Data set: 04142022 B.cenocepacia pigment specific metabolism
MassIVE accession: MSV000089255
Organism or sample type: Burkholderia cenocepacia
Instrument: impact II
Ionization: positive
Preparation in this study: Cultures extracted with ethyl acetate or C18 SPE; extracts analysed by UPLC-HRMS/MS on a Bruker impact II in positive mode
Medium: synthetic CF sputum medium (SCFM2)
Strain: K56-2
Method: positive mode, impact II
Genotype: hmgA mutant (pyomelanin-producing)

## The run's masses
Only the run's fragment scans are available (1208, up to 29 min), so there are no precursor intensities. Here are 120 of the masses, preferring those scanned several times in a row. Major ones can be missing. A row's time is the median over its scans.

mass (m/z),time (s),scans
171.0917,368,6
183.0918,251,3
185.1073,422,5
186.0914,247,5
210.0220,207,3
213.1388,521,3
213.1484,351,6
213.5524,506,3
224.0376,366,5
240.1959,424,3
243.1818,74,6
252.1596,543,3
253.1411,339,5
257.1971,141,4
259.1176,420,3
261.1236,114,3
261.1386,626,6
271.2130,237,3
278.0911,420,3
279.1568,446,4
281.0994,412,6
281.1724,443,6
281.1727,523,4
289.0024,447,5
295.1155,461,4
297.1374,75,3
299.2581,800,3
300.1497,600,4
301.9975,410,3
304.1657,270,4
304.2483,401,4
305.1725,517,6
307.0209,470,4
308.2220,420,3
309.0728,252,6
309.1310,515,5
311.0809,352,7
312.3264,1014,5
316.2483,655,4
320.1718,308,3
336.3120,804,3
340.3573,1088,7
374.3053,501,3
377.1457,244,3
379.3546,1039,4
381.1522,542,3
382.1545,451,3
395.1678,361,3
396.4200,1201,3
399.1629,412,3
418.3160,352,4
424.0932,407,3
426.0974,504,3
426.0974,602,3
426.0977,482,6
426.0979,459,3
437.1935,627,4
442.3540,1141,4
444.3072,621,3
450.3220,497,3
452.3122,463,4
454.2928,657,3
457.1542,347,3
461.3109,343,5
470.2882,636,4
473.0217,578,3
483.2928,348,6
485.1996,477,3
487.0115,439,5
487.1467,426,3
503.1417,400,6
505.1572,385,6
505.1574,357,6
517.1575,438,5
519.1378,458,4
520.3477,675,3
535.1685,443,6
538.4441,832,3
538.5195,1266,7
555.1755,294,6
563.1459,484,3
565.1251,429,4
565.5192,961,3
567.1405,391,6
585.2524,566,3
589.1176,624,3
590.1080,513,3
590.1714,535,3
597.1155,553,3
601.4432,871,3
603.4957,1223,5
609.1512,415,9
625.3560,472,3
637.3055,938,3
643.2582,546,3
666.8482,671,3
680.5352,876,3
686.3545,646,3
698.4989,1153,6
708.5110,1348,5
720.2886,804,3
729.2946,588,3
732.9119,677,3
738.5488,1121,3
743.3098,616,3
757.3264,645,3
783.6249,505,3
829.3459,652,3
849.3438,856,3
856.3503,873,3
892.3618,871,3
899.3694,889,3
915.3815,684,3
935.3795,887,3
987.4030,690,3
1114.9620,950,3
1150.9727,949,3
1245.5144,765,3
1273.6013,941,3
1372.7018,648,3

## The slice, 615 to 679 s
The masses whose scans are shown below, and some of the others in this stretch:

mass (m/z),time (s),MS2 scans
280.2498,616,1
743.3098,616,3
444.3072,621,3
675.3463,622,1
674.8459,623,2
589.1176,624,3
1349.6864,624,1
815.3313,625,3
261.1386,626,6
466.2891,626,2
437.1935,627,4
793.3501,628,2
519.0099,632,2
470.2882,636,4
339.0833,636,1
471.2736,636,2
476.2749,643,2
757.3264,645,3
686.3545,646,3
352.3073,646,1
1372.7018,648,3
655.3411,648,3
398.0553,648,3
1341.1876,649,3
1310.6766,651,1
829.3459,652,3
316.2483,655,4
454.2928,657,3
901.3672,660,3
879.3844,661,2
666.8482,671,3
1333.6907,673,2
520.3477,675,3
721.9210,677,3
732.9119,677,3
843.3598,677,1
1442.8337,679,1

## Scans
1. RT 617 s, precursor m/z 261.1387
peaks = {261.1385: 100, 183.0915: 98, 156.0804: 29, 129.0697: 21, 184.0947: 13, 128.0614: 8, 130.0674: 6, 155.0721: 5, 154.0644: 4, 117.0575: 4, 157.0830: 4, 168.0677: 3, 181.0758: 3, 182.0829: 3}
[M+H]+ of C18H16N2; a weak lead is 2,5-dibenzylpyrazine, c1ccc(Cc2cnc(Cc3ccccc3)cn2)cc1 or something close to it. (p = 0.58).
Assigned peaks:
  261.1385 C18H17N2+ (precursor)
  183.0915 C12H11N2+ (loss of C6H6)
  156.0804 C11H10N+ (loss of C7H7N)
  154.0644 C11H8N+ (loss of C7H9N)
  129.0697 C10H9+ (loss of C8H8N2)
Candidates for C18H16N2 [M+H]+, with the chance of each:
  0.37 2,5-dibenzylpyrazine, c1ccc(Cc2cnc(Cc3ccccc3)cn2)cc1
  0.04 4,6-dibenzylpyrimidine, c1ccc(Cc2cc(Cc3ccccc3)ncn2)cc1
  0.59 not listed

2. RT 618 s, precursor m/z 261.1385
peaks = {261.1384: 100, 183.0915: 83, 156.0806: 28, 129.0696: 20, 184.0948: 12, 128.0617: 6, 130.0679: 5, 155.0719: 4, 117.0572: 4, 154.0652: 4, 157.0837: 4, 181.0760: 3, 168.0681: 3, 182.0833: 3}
[M+H]+ of C18H16N2; a weak lead is 2,5-dibenzylpyrazine, c1ccc(Cc2cnc(Cc3ccccc3)cn2)cc1 or something close to it. (p = 0.58).
Assigned peaks:
  261.1384 C18H17N2+ (precursor)
  183.0915 C12H11N2+ (loss of C6H6)
  156.0806 C11H10N+ (loss of C7H7N)
  154.0652 C11H8N+ (loss of C7H9N)
  129.0696 C10H9+ (loss of C8H8N2)
Candidates for C18H16N2 [M+H]+, with the chance of each:
  0.37 2,5-dibenzylpyrazine, c1ccc(Cc2cnc(Cc3ccccc3)cn2)cc1
  0.04 4,6-dibenzylpyrimidine, c1ccc(Cc2cc(Cc3ccccc3)ncn2)cc1
  0.59 not listed

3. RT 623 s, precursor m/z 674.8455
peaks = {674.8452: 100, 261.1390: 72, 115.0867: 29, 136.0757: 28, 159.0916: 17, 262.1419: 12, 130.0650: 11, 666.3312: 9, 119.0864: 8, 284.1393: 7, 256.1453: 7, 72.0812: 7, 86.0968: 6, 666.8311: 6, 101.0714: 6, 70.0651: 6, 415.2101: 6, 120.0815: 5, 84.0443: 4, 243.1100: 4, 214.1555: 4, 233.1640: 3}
By mass alone: 159.0916 C10H11N2+, 136.0757 C8H10NO+, 130.0650 C9H8N+, 115.0867 C5H11N2O+, 101.0714 C4H9N2O+, 86.0968 C5H12N+, 84.0443 C4H6NO+, 72.0812 C4H10N+, 70.0651 C4H8N+. Often a marker: 159.0916 (tryptophan immonium), 136.0757 (tyrosine immonium), 130.0650 (indole methylene); isomers are possible. No formula scored well. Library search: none.

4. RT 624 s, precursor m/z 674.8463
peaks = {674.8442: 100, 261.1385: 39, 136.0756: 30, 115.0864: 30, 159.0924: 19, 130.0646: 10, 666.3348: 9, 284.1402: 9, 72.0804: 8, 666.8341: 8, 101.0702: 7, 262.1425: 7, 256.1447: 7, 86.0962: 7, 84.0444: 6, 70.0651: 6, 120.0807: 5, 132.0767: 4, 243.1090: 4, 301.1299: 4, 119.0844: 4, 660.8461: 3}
By mass alone: 136.0756 C8H10NO+, 130.0646 C9H8N+, 120.0807 C8H10N+, 115.0864 C5H11N2O+, 86.0962 C5H12N+, 84.0444 C4H6NO+, 72.0804 C4H10N+, 70.0651 C4H8N+. Often a marker: 136.0756 (tyrosine immonium), 130.0646 (indole methylene), 86.0962 (leucine or isoleucine immonium); isomers are possible. No formula scored well. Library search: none.

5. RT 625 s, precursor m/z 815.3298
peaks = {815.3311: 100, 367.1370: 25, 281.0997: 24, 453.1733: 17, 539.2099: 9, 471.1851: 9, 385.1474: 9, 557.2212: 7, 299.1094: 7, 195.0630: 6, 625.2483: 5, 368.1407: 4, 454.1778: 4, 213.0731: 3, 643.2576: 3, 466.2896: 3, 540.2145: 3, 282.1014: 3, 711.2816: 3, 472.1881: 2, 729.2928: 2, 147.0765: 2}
Likely CC(O)CC(=O)OC(C)CC(=O)OC(C)CC(=O)OC(C)CC(=O)OC(C)CC(=O)OC(C)CC(=O)OC(C)CC(=O)OC(C)CC(=O)OC(C)CC(=O)O (C36H56O19, [M+Na]+). (p = 0.78). Likely class: Carboxylic acids and derivatives.
Assigned peaks:
  815.3311 C36H56NaO19+ (precursor)
  729.2928 C32H50NaO17+ (loss of C4H6O2)
  711.2816 C32H48NaO16+ (loss of C4H8O3)
  539.2099 C24H36NaO12+
  453.1733 C20H30NaO10+
  385.1474 C16H26NaO9+
  367.1370 C16H24NaO8+
  299.1094 C12H20NaO7+
  281.0997 C12H18NaO6+
  213.0731 C8H14NaO5+
  195.0630 C8H12NaO4+
Candidates for C36H56O19 [M+Na]+, with the chance of each:
  0.78 CC(O)CC(=O)OC(C)CC(=O)OC(C)CC(=O)OC(C)CC(=O)OC(C)CC(=O)OC(C)CC(=O)OC(C)CC(=O)OC(C)CC(=O)OC(C)CC(=O)O
  0.22 not listed

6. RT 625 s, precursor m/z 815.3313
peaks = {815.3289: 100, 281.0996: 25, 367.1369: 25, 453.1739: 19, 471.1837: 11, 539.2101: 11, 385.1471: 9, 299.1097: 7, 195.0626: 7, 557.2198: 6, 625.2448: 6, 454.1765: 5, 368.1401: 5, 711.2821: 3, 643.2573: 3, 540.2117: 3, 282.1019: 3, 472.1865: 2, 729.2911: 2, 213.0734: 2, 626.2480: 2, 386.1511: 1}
Likely CC(O)CC(=O)OC(C)CC(=O)OC(C)CC(=O)OC(C)CC(=O)OC(C)CC(=O)OC(C)CC(=O)OC(C)CC(=O)OC(C)CC(=O)OC(C)CC(=O)O (C36H56O19, [M+Na]+). (p = 0.79).
Assigned peaks:
  815.3289 C36H56NaO19+ (precursor)
  729.2911 C32H50NaO17+ (loss of C4H6O2)
  711.2821 C32H48NaO16+ (loss of C4H8O3)
  625.2448 C28H42NaO14+ (loss of C8H14O5)
  557.2198 C24H38NaO13+
  471.1837 C20H32NaO11+
  385.1471 C16H26NaO9+
  367.1369 C16H24NaO8+
  299.1097 C12H20NaO7+
  281.0996 C12H18NaO6+
  213.0734 C8H14NaO5+
  195.0626 C8H12NaO4+
Candidates for C36H56O19 [M+Na]+, with the chance of each:
  0.79 CC(O)CC(=O)OC(C)CC(=O)OC(C)CC(=O)OC(C)CC(=O)OC(C)CC(=O)OC(C)CC(=O)OC(C)CC(=O)OC(C)CC(=O)OC(C)CC(=O)O
  0.21 not listed

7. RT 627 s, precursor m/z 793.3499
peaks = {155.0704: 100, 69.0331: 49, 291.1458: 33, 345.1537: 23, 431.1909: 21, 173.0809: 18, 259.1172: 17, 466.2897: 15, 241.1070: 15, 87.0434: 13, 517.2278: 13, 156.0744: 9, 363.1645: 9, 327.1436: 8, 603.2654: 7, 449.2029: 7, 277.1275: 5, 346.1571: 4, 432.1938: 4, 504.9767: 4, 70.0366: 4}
Elutes with scan 5, and the two masses fit one molecule, C36H56O19, as [M+Na]+ there and [M+H]+ here. Tentatively CC(O)CC(=O)OC(C)CC(=O)OC(C)CC(=O)OC(C)CC(=O)OC(C)CC(=O)OC(C)CC(=O)OC(C)CC(=O)OC(C)CC(=O)OC(C)CC(=O)O (C36H56O19, [M+H]+). (p = 0.70). Likely class: Carboxylic acids and derivatives.
Assigned peaks:
  603.2654 C28H43O14+ (loss of C8H14O5)
  517.2278 C24H37O12+
  449.2029 C20H33O11+
  431.1909 C20H31O10+
  363.1645 C16H27O9+
  345.1537 C16H25O8+
  327.1436 C16H23O7+
  277.1275 C12H21O7+
  259.1172 C12H19O6+
  241.1070 C12H17O5+
  173.0809 C8H13O4+
  155.0704 C8H11O3+
  87.0434 C4H7O2+
  69.0331 C4H5O+
Candidates for C36H56O19 [M+H]+, with the chance of each:
  0.70 CC(O)CC(=O)OC(C)CC(=O)OC(C)CC(=O)OC(C)CC(=O)OC(C)CC(=O)OC(C)CC(=O)OC(C)CC(=O)OC(C)CC(=O)OC(C)CC(=O)O
  0.30 not listed

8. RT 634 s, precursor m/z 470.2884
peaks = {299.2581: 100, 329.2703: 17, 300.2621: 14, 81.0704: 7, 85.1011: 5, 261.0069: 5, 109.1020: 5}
Tentative composition C21H45NO8P+. (p = 0.90). Likely class: Glycerophospholipids. A better scan would help confirm this.
Assigned peaks:
  299.2581 C18H35O3+ (loss of C3H10NO5P)
  109.1020 C8H13+
  85.1011 C6H13+
  81.0704 C6H9+

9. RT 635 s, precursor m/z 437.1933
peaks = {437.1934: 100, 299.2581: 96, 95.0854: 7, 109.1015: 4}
Tentative composition C24H30NaO6+.

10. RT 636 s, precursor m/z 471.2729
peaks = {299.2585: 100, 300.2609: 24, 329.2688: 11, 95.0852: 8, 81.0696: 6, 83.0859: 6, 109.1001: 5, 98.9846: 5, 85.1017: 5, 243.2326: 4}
Likely the lipid LPG 15:0 (C21H43O9P, [M+H]+). (p = 0.89).
Assigned peaks:
  329.2688 C19H37O4+ (loss of C2H7O5P)
  299.2585 C18H35O3+ (loss of C3H9O6P)
  243.2326 C15H31O2+
  109.1001 C8H13+
  98.9846 H4O4P+
  95.0852 C7H11+
  85.1017 C6H13+
  83.0859 C6H11+
  81.0696 C6H9+

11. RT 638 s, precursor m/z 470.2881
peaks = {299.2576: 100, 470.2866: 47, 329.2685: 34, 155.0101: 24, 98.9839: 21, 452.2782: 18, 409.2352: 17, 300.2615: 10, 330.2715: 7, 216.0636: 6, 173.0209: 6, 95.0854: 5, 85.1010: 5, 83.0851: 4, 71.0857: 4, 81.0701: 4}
Tentatively the lipid LPE 16:0;O (C21H44NO8P, [M+H]+). (p = 0.54).
Assigned peaks:
  470.2866 C21H45NO8P+ (precursor)
  452.2782 C21H43NO7P+ (loss of H2O)
  409.2352 C19H38O7P+ (loss of C2H7NO)
  329.2685 C19H37O4+ (loss of C2H8NO4P)
  299.2576 C18H35O3+ (loss of C3H10NO5P)
  216.0636 C5H15NO6P+
  173.0209 C3H10O6P+
  155.0101 C3H8O5P+
  98.9839 H4O4P+
  95.0854 C7H11+
  85.1010 C6H13+
  83.0851 C6H11+
  71.0857 C5H11+

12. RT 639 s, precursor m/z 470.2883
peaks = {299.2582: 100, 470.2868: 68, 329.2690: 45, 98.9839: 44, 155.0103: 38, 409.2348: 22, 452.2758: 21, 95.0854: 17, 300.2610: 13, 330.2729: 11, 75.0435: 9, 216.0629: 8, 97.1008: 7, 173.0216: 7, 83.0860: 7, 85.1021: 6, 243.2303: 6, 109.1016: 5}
Tentatively the lipid LPE 16:0;O (C21H44NO8P, [M+H]+). (p = 0.54).
Assigned peaks:
  470.2868 C21H45NO8P+ (precursor)
  452.2758 C21H43NO7P+ (loss of H2O)
  409.2348 C19H38O7P+ (loss of C2H7NO)
  329.2690 C19H37O4+ (loss of C2H8NO4P)
  299.2582 C18H35O3+ (loss of C3H10NO5P)
  216.0629 C5H15NO6P+
  173.0216 C3H10O6P+
  155.0103 C3H8O5P+
  109.1016 C8H13+
  98.9839 H4O4P+
  97.1008 C7H13+
  95.0854 C7H11+
  85.1021 C6H13+
  83.0860 C6H11+
  75.0435 C3H7O2+

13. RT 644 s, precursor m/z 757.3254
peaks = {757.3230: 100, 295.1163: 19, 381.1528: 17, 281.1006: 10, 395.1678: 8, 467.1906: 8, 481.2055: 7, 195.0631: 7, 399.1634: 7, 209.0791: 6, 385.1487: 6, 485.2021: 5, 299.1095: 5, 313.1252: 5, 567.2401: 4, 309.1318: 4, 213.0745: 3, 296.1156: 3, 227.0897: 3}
C34H54NaO17+; most likely C34H54O17 as [M+Na]+. No structure assigned. (p = 0.92). Likely class: Carboxylic acids and derivatives.
Assigned peaks:
  757.3230 C34H54NaO17+ (precursor)
  567.2401 C26H40NaO12+ (loss of C8H14O5)
  485.2021 C23H33O11+
  467.1906 C23H31O10+
  395.1678 C18H28NaO8+
  385.1487 C18H25O9+
  381.1528 C17H26NaO8+
  313.1252 C13H22NaO7+
  299.1095 C12H20NaO7+
  227.0897 C9H16NaO5+
  209.0791 C9H14NaO4+
  195.0631 C8H12NaO4+

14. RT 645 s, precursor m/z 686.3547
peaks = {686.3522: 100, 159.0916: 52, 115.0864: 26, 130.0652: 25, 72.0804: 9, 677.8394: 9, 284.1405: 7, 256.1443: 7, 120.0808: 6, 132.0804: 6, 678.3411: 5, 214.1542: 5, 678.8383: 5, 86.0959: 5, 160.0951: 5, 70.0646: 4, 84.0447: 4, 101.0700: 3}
By mass alone: 159.0916 C10H11N2+, 132.0804 C9H10N+, 130.0652 C9H8N+, 120.0808 C8H10N+, 115.0864 C5H11N2O+, 86.0959 C5H12N+, 84.0447 C4H6NO+, 72.0804 C4H10N+, 70.0646 C4H8N+. Often a marker: 159.0916 (tryptophan immonium), 130.0652 (indole methylene); isomers are possible. No formula scored well. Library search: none.

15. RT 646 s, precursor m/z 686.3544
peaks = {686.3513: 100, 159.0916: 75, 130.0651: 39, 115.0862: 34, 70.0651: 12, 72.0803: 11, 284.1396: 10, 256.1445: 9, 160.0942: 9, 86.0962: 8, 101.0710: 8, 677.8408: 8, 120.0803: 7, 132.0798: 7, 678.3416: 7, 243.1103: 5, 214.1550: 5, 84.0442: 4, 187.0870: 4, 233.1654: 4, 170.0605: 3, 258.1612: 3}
By mass alone: 159.0916 C10H11N2+, 130.0651 C9H8N+, 120.0803 C8H10N+, 115.0862 C5H11N2O+, 101.0710 C4H9N2O+, 86.0962 C5H12N+, 84.0442 C4H6NO+, 72.0803 C4H10N+, 70.0651 C4H8N+. Often a marker: 159.0916 (tryptophan immonium), 130.0651 (indole methylene), 70.0651 (proline immonium); isomers are possible. No formula scored well. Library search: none.

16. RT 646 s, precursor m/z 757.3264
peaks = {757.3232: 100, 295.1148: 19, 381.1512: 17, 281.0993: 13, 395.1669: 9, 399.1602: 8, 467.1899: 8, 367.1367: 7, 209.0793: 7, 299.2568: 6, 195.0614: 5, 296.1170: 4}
C34H54NaO17+; most likely C34H54O17 as [M+Na]+. No structure assigned. (p = 0.89). Likely class: Carboxylic acids and derivatives.
Assigned peaks:
  757.3232 C34H54NaO17+ (precursor)
  399.1602 C26H23O4+
  395.1669 C18H28NaO8+
  381.1512 C17H26NaO8+
  367.1367 C16H24NaO8+
  295.1148 C13H20NaO6+
  281.0993 C12H18NaO6+
  209.0793 C9H14NaO4+

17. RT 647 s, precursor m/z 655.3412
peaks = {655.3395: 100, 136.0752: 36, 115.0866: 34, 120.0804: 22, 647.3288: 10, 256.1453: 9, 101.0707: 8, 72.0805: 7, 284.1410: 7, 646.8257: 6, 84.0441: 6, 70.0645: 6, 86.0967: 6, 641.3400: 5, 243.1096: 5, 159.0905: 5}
By mass alone: 136.0752 C8H10NO+, 120.0804 C8H10N+, 115.0866 C5H11N2O+, 101.0707 C4H9N2O+, 86.0967 C5H12N+, 84.0441 C4H6NO+, 72.0805 C4H10N+. Often a marker: 136.0752 (tyrosine immonium), 120.0804 (phenylalanine immonium), 86.0967 (leucine or isoleucine immonium); isomers are possible. No formula scored well. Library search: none.

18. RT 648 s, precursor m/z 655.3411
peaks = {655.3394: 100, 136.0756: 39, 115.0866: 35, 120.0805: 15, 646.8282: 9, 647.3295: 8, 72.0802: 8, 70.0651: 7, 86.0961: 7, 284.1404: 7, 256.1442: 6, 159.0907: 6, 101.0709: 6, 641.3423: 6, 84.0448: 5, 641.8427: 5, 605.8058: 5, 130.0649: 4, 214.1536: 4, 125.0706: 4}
By mass alone: 136.0756 C8H10NO+, 130.0649 C9H8N+, 125.0706 C6H9N2O+, 120.0805 C8H10N+, 115.0866 C5H11N2O+, 101.0709 C4H9N2O+, 86.0961 C5H12N+, 84.0448 C4H6NO+, 72.0802 C4H10N+, 70.0651 C4H8N+. Often a marker: 136.0756 (tyrosine immonium), 120.0805 (phenylalanine immonium), 86.0961 (leucine or isoleucine immonium); isomers are possible. No formula scored well. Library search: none.

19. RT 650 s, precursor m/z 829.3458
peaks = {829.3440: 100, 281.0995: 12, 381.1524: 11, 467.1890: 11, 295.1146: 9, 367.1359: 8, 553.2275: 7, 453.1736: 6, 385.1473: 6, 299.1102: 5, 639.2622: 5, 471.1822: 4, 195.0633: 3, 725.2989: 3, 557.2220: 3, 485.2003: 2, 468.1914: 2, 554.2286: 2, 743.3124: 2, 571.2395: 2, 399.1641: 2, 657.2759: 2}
Tentative composition C37H58NaO19+. (p = 0.59).
Assigned peaks:
  829.3440 C37H58NaO19+ (precursor)
  743.3124 C35H51O17+
  657.2759 C31H45O15+ (loss of C6H13NaO4)
  571.2395 C27H39O13+
  553.2275 C27H37O12+
  471.1822 C20H32NaO11+
  467.1890 C21H32NaO10+
  453.1736 C20H30NaO10+
  399.1641 C19H27O9+
  385.1473 C16H26NaO9+
  381.1524 C17H26NaO8+
  367.1359 C16H24NaO8+
  299.1102 C12H20NaO7+
  295.1146 C13H20NaO6+
  281.0995 C12H18NaO6+
  195.0633 C8H12NaO4+

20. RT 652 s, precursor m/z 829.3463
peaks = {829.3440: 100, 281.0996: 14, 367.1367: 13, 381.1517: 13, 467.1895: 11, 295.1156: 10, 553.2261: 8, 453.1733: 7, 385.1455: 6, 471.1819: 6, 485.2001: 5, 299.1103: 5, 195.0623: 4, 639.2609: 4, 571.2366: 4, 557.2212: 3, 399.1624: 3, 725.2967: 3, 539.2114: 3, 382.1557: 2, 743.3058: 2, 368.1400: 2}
Tentative composition C37H58NaO19+. (p = 0.59).
Assigned peaks:
  829.3440 C37H58NaO19+ (precursor)
  725.2967 C33H50NaO16+ (loss of C4H8O3)
  639.2609 C29H44NaO14+ (loss of C8H14O5)
  471.1819 C20H32NaO11+
  453.1733 C20H30NaO10+
  399.1624 C17H28NaO9+
  385.1455 C16H26NaO9+
  381.1517 C17H26NaO8+
  367.1367 C16H24NaO8+
  299.1103 C12H20NaO7+
  295.1156 C13H20NaO6+
  281.0996 C12H18NaO6+
  195.0623 C8H12NaO4+

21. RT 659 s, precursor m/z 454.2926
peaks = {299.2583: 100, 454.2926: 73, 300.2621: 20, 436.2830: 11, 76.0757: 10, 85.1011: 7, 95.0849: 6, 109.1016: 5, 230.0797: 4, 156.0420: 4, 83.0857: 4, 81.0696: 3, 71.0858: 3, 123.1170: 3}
C21H45NO7P+; most likely C21H44NO7P as [M+H]+. No structure assigned. (p = 0.99). Likely class: Glycerophospholipids.
Assigned peaks:
  454.2926 C21H45NO7P+ (precursor)
  436.2830 C21H43NO6P+ (loss of H2O)
  299.2583 C18H35O3+ (loss of C3H10NO4P)
  156.0420 C3H11NO4P+
  109.1016 C8H13+
  95.0849 C7H11+
  85.1011 C6H13+
  83.0857 C6H11+
  76.0757 C3H10NO+
Candidates for C21H44NO7P [M+H]+, with the chance of each:
  0.33 CCC(C)CCCCCCCCCCC(=O)OCC(O)COP(=O)(O)OCCNC
  0.13 CCCCCCCCCCCCCCC(=O)OCC(O)COP(=O)(O)OCCNC (in silico)
  0.54 not listed

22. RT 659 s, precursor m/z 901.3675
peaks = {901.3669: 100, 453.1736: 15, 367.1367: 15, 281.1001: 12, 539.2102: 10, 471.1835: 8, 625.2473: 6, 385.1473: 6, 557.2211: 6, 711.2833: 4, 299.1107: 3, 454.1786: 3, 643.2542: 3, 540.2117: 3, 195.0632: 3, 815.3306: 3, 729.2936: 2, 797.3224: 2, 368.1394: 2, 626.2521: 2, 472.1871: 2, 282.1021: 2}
Likely CC(O)CC(=O)OC(C)CC(=O)OC(C)CC(=O)OC(C)CC(=O)OC(C)CC(=O)OC(C)CC(=O)OC(C)CC(=O)OC(C)CC(=O)OC(C)CC(=O)OC(C)CC(=O)O (C40H62O21, [M+Na]+). (p = 0.76). Likely class: Carboxylic acids and derivatives.
Assigned peaks:
  901.3669 C40H62NaO21+ (precursor)
  471.1835 C20H32NaO11+
  453.1736 C20H30NaO10+
  385.1473 C16H26NaO9+
  367.1367 C16H24NaO8+
  299.1107 C12H20NaO7+
  281.1001 C12H18NaO6+
  195.0632 C8H12NaO4+
Candidates for C40H62O21 [M+Na]+, with the chance of each:
  0.76 CC(O)CC(=O)OC(C)CC(=O)OC(C)CC(=O)OC(C)CC(=O)OC(C)CC(=O)OC(C)CC(=O)OC(C)CC(=O)OC(C)CC(=O)OC(C)CC(=O)OC(C)CC(=O)O
  0.24 not listed

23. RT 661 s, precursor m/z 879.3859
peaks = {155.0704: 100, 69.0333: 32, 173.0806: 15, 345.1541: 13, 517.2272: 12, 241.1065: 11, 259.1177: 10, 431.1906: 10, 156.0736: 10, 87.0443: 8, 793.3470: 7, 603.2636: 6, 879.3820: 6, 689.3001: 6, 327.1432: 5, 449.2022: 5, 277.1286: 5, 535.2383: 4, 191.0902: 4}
Appears at about the same time as scan 22, and together they fit one molecule, C40H62O21, as [M+Na]+ there and [M+H]+ here. Likely CC(O)CC(=O)OC(C)CC(=O)OC(C)CC(=O)OC(C)CC(=O)OC(C)CC(=O)OC(C)CC(=O)OC(C)CC(=O)OC(C)CC(=O)OC(C)CC(=O)OC(C)CC(=O)O (C40H62O21, [M+H]+). (p = 0.75). Likely class: Carboxylic acids and derivatives.
Assigned peaks:
  879.3820 C40H63O21+ (precursor)
  793.3470 C36H57O19+ (loss of C4H6O2)
  689.3001 C32H49O16+ (loss of C8H14O5)
  603.2636 C28H43O14+
  535.2383 C24H39O13+
  517.2272 C24H37O12+
  449.2022 C20H33O11+
  431.1906 C20H31O10+
  345.1541 C16H25O8+
  327.1432 C16H23O7+
  277.1286 C12H21O7+
  259.1177 C12H19O6+
  241.1065 C12H17O5+
  173.0806 C8H13O4+
  155.0704 C8H11O3+
  87.0443 C4H7O2+
  69.0333 C4H5O+
Candidates for C40H62O21 [M+H]+, with the chance of each:
  0.75 CC(O)CC(=O)OC(C)CC(=O)OC(C)CC(=O)OC(C)CC(=O)OC(C)CC(=O)OC(C)CC(=O)OC(C)CC(=O)OC(C)CC(=O)OC(C)CC(=O)OC(C)CC(=O)O
  0.25 not listed

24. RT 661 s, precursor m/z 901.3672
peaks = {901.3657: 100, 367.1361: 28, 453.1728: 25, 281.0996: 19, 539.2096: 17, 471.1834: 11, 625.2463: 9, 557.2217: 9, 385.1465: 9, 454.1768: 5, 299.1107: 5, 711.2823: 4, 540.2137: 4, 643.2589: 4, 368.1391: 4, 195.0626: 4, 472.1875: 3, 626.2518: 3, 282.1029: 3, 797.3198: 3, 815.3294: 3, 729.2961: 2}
Likely CC(O)CC(=O)OC(C)CC(=O)OC(C)CC(=O)OC(C)CC(=O)OC(C)CC(=O)OC(C)CC(=O)OC(C)CC(=O)OC(C)CC(=O)OC(C)CC(=O)OC(C)CC(=O)O (C40H62O21, [M+Na]+). (p = 0.76). Likely class: Carboxylic acids and derivatives.
Assigned peaks:
  901.3657 C40H62NaO21+ (precursor)
  815.3294 C36H56NaO19+ (loss of C4H6O2)
  711.2823 C32H48NaO16+ (loss of C8H14O5)
  625.2463 C28H42NaO14+
  539.2096 C24H36NaO12+
  471.1834 C20H32NaO11+
  453.1728 C20H30NaO10+
  385.1465 C16H26NaO9+
  367.1361 C16H24NaO8+
  299.1107 C12H20NaO7+
  281.0996 C12H18NaO6+
  195.0626 C8H12NaO4+
Candidates for C40H62O21 [M+Na]+, with the chance of each:
  0.76 CC(O)CC(=O)OC(C)CC(=O)OC(C)CC(=O)OC(C)CC(=O)OC(C)CC(=O)OC(C)CC(=O)OC(C)CC(=O)OC(C)CC(=O)OC(C)CC(=O)OC(C)CC(=O)O
  0.24 not listed

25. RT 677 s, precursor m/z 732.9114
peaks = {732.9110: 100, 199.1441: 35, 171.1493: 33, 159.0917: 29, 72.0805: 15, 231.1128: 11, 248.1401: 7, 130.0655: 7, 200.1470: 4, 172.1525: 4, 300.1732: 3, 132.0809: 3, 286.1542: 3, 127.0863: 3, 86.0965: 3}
By mass alone: 171.1493 C9H19N2O+, 159.0917 C10H11N2+, 132.0809 C9H10N+, 130.0655 C9H8N+, 127.0863 C6H11N2O+, 86.0965 C5H12N+, 72.0805 C4H10N+. Often a marker: 159.0917 (tryptophan immonium), 130.0655 (indole methylene); isomers are possible. No formula scored well. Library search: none.

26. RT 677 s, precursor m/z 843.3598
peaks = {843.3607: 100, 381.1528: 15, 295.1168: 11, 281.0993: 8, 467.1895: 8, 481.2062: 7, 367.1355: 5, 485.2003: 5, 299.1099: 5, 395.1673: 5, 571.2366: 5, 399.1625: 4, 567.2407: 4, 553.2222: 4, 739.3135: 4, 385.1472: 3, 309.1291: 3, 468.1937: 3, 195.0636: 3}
Tentative composition C38H60NaO19+. (p = 0.78).
Assigned peaks:
  843.3607 C38H60NaO19+ (precursor)
  739.3135 C34H52NaO16+ (loss of C4H8O3)
  567.2407 C26H40NaO12+
  481.2062 C24H33O10+
  399.1625 C17H28NaO9+
  395.1673 C18H28NaO8+
  385.1472 C16H26NaO9+
  381.1528 C17H26NaO8+
  367.1355 C16H24NaO8+
  299.1099 C12H20NaO7+
  295.1168 C15H19O6+
  281.0993 C12H18NaO6+
  195.0636 C8H12NaO4+

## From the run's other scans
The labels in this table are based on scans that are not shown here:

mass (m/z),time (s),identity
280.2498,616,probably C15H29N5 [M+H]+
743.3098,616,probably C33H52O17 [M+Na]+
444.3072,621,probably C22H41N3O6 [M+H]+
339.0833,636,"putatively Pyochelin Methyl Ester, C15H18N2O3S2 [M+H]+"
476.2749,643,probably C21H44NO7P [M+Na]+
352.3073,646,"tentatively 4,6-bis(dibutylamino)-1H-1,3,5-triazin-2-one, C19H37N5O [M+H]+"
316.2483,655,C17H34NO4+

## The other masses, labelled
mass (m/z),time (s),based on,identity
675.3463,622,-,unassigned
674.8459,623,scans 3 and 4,unassigned
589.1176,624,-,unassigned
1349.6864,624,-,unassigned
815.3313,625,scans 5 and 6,"likely CC(O)CC(=O)OC(C)CC(=O)OC(C)CC(=O)OC(C)CC(=O)OC(C)CC(=O)OC(C)CC(=O)OC(C)CC(=O)OC(C)CC(=O)OC(C)CC(=O)O, C36H56O19 [M+Na]+, usually a lab contaminant"
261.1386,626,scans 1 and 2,"tentatively 2,5-dibenzylpyrazine or an isomer, C18H16N2 [M+H]+"
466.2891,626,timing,probably [M+Na]+ of the molecule that gives 444.3072 (C22H41N3O6)
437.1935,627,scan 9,tentatively C24H30NaO6+
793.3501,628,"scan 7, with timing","probably [M+H]+ of the molecule that gives 815.3313 (C36H56O19), usually a lab contaminant"
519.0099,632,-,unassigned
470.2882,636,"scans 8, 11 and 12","tentatively LPE 16:0;O, C21H44NO8P [M+H]+"
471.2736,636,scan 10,"likely LPG 15:0, C21H43O9P [M+H]+"
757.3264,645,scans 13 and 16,probably C34H54O17 [M+Na]+
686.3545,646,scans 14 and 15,unassigned
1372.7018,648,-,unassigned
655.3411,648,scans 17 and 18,unassigned
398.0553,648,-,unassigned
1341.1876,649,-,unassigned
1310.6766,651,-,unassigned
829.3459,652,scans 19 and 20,tentatively C37H58NaO19+
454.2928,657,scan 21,probably C21H44NO7P [M+H]+
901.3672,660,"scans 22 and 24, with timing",probably [M+Na]+ of the molecule that gives 879.3844 (C40H62O21)
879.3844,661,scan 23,"likely CC(O)CC(=O)OC(C)CC(=O)OC(C)CC(=O)OC(C)CC(=O)OC(C)CC(=O)OC(C)CC(=O)OC(C)CC(=O)OC(C)CC(=O)OC(C)CC(=O)OC(C)CC(=O)O, C40H62O21 [M+H]+"
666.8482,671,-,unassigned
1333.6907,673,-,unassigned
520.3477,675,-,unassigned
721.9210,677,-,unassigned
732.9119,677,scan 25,unassigned
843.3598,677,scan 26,tentatively C38H60NaO19+
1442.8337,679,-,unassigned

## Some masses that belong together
- At 621 s, 2 masses probably come from one molecule, C22H41N3O6: 444.3072 [M+H]+ and 466.2891 [M+Na]+.
- At 625 s, 2 masses probably come from one molecule, likely CC(O)CC(=O)OC(C)CC(=O)OC(C)CC(=O)OC(C)CC(=O)OC(C)CC(=O)OC(C)CC(=O)OC(C)CC(=O)OC(C)CC(=O)OC(C)CC(=O)O (C36H56O19), usually a lab contaminant: 815.3313 [M+Na]+ and 793.3501 [M+H]+.
- At 661 s, 2 masses probably come from one molecule, likely CC(O)CC(=O)OC(C)CC(=O)OC(C)CC(=O)OC(C)CC(=O)OC(C)CC(=O)OC(C)CC(=O)OC(C)CC(=O)OC(C)CC(=O)OC(C)CC(=O)OC(C)CC(=O)O (C40H62O21): 879.3844 [M+H]+ and 901.3672 [M+Na]+.